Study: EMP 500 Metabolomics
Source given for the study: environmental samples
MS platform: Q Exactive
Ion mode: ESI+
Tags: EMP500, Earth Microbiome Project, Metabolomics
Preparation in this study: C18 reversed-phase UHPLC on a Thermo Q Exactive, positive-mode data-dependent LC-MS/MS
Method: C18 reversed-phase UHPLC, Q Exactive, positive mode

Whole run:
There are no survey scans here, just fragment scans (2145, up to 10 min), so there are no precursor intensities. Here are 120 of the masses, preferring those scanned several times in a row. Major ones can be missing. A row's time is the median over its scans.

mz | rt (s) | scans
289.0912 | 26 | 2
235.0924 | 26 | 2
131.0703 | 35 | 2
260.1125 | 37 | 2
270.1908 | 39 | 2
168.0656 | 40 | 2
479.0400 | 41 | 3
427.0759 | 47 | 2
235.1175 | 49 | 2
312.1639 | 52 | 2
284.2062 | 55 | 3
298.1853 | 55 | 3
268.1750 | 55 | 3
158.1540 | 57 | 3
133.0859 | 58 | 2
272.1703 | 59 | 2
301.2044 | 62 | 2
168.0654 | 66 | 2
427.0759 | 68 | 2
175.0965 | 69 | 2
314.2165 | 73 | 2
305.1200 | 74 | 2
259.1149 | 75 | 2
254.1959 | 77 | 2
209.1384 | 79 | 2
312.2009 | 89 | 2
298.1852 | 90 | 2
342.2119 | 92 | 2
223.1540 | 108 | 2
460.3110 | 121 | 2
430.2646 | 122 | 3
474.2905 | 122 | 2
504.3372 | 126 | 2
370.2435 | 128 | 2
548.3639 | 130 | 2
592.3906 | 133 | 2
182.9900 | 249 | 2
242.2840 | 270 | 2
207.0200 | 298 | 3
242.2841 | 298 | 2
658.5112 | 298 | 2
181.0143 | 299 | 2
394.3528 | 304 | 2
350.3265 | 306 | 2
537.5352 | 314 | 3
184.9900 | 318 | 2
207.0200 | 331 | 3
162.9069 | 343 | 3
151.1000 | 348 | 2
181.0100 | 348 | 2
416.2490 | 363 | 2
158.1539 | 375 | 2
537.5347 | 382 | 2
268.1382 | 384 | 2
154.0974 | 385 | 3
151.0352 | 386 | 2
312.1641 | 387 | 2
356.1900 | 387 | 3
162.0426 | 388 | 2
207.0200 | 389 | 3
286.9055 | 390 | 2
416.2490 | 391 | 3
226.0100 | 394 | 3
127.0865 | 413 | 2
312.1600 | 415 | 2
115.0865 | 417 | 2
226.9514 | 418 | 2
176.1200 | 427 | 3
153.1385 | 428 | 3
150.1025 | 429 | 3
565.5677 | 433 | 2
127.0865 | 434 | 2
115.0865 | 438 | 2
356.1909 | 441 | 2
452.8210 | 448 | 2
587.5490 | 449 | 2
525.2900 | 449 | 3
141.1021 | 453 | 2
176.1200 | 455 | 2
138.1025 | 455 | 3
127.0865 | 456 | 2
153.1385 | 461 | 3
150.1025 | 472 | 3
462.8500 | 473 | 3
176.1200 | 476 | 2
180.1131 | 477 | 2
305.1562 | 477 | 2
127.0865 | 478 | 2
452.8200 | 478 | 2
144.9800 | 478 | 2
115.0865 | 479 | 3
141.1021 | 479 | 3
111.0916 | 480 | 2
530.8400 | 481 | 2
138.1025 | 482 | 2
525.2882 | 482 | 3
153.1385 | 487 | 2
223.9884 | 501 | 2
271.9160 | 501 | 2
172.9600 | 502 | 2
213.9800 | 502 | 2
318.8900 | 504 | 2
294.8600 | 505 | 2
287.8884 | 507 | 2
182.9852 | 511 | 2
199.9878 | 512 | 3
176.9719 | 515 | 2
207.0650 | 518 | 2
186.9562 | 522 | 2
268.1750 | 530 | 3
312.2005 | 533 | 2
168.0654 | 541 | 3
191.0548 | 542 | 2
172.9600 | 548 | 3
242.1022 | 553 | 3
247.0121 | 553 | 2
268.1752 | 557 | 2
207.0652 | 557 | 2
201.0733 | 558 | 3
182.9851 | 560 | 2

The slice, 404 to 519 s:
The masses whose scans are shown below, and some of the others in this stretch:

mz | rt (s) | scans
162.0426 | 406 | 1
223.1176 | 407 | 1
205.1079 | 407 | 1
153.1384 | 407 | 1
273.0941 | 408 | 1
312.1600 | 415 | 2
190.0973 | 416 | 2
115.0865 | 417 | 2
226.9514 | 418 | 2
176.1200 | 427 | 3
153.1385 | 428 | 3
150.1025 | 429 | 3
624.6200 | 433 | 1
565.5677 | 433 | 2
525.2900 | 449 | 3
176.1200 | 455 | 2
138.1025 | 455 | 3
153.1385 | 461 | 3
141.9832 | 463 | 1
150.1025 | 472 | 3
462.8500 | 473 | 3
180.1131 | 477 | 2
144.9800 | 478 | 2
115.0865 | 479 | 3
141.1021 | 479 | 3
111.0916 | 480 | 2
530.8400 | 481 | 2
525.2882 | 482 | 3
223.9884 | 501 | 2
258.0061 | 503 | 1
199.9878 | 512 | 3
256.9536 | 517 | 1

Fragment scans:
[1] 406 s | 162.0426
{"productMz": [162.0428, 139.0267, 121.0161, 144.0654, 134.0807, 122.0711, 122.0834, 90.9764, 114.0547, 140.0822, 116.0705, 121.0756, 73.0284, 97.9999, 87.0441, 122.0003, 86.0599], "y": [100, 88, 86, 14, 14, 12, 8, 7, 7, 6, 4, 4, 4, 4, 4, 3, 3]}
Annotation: Reads as calcium adduct ion (CaC2H10N4O2+). Estimated probability 0.67.

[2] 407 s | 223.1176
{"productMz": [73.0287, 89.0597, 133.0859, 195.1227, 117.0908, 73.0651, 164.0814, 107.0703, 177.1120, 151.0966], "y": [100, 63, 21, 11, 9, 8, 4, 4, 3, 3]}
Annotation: [M+H]+ of C9H18O6; best candidate, uncertain: 2-[2-[2-(2-hydroxyethoxy)ethoxy]ethoxy]ethyl formate, O=COCCOCCOCCOCCO. Estimated probability 0.54.
Peak assignments: 73.0287 C3H5O2+; 73.0651 C4H9O+; 89.0597 C4H9O2+; 117.0908 C6H13O2+; 195.1227 C8H19O5+ loss of CO
Ranked candidates for C9H18O6 [M+H]+: 2-[2-[2-(2-hydroxyethoxy)ethoxy]ethoxy]ethyl formate, O=COCCOCCOCCOCCO: 0.54; none of these: 0.46

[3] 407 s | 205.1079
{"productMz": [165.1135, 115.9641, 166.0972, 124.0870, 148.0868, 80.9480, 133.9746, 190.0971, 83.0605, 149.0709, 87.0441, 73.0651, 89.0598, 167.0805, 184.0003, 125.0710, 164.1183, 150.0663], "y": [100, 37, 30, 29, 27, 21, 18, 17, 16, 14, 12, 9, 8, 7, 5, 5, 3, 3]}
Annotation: Tentative composition C10H13N4O+. Estimated probability 0.51.
Peak assignments: 73.0651 C4H9O+; 83.0605 C4H7N2+; 124.0870 C6H10N3+ loss of C4H3NO; 125.0710 C6H9N2O+ loss of C4H4N2; 148.0868 C8H10N3+ loss of C2H3NO; 149.0709 C8H9N2O+ loss of C2H4N2; 166.0972 C8H12N3O+ loss of C2HN

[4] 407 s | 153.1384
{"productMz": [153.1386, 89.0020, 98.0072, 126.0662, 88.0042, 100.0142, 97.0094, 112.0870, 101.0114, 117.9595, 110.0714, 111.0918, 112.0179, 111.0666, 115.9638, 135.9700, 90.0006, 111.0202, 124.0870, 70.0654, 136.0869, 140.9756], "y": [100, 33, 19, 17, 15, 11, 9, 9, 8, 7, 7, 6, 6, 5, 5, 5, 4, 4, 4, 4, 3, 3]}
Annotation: Tentative composition C9H17N2+. A better scan would help confirm this.

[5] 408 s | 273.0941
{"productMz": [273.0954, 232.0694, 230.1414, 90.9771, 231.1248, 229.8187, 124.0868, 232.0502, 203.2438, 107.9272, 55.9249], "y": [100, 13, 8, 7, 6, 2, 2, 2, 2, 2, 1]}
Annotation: Tentative composition C10H18NaO7+. Another ion of the same compound would help confirm this.

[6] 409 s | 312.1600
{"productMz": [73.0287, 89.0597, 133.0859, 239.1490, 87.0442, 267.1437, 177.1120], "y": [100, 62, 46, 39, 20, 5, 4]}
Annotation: By mass alone: 89.0597 C4H9O2+, 87.0442 C4H7O2+, 73.0287 C3H5O2+. Possible markers: 89.0597 (polyethylene glycol unit). No confident formula. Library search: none.

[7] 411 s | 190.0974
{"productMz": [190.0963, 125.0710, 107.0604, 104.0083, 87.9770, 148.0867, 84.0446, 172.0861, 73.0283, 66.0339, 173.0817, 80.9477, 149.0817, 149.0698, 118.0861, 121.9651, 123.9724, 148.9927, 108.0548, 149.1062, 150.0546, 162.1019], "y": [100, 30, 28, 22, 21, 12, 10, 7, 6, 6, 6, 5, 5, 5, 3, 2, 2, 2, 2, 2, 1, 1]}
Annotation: Tentative composition C10H12N3O+. Estimated probability 0.66.
Peak assignments: 66.0339 C4H4N+; 84.0446 C4H6NO+; 107.0604 C6H7N2+ loss of C4H5NO; 108.0548 C5H6N3+ loss of C5H6O; 125.0710 C6H9N2O+ loss of C4H3N; 148.0867 C8H10N3+ loss of C2H2O; 162.1019 C9H12N3+ loss of CO; 172.0861 C10H10N3+ loss of H2O; 190.0963 C10H12N3O+ precursor
Ranked candidates for C10H11N3O [M+H]+: Cc1cc(C)n2c(=O)cc(C)nc2n1 (in silico): 0.11; none of these: 0.89

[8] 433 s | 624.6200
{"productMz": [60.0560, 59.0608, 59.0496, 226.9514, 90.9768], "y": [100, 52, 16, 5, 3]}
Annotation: By mass alone: 59.0608 C2H7N2+, 59.0496 C3H7O+. No confident formula. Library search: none.

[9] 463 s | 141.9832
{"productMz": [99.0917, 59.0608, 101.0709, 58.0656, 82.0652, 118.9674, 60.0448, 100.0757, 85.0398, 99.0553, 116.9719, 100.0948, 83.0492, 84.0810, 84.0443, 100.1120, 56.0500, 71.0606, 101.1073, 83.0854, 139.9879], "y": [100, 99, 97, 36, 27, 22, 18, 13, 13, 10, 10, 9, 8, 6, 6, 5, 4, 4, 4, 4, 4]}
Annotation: No confident formula. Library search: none.

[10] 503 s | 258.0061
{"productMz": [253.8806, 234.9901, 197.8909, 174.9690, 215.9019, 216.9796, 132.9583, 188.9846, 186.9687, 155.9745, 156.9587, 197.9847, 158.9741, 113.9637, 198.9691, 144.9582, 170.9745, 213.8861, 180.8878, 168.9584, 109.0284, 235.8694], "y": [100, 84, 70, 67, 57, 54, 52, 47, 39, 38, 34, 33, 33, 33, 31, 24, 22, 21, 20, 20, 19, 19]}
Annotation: Reads as inorganic or metal-containing ion. Estimated probability 0.80.

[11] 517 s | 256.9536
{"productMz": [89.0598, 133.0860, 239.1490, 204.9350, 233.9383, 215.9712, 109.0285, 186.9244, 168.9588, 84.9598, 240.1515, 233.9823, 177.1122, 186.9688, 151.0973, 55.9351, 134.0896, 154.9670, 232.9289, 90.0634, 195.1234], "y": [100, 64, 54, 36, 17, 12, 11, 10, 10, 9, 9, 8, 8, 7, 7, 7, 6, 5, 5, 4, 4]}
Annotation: No confident formula. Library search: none.

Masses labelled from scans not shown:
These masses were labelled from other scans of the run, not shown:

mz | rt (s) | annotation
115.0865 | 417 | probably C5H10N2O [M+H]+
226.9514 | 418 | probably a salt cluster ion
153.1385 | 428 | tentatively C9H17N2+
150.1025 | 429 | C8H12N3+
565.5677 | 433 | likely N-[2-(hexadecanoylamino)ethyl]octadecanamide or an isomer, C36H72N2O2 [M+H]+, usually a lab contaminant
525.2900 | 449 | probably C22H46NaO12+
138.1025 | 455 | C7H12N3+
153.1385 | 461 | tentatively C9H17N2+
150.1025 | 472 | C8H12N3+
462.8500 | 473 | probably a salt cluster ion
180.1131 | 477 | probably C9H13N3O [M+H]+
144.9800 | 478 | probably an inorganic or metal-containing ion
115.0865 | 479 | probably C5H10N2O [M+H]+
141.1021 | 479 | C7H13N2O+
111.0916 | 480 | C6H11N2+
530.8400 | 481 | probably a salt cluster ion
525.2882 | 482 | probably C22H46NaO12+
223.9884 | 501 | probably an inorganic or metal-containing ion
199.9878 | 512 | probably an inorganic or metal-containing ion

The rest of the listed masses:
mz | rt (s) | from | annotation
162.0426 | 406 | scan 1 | probably a calcium adduct ion
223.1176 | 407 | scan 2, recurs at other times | tentatively 2-[2-[2-(2-hydroxyethoxy)ethoxy]ethoxy]ethyl formate, C9H18O6 [M+H]+, usually a lab contaminant (perhaps background, or a peak's tail)
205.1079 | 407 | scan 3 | tentatively C10H13N4O+
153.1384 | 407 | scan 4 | tentatively C9H17N2+
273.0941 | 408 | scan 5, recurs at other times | tentatively C10H18NaO7+ (perhaps background, or a peak's tail)
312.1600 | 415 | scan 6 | not assigned
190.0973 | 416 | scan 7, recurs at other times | tentatively C10H12N3O+ (perhaps background, or a peak's tail)
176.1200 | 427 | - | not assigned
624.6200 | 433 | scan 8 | not assigned
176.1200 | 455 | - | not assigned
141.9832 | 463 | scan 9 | not assigned
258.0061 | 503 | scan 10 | probably an inorganic or metal-containing ion
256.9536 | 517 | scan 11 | not assigned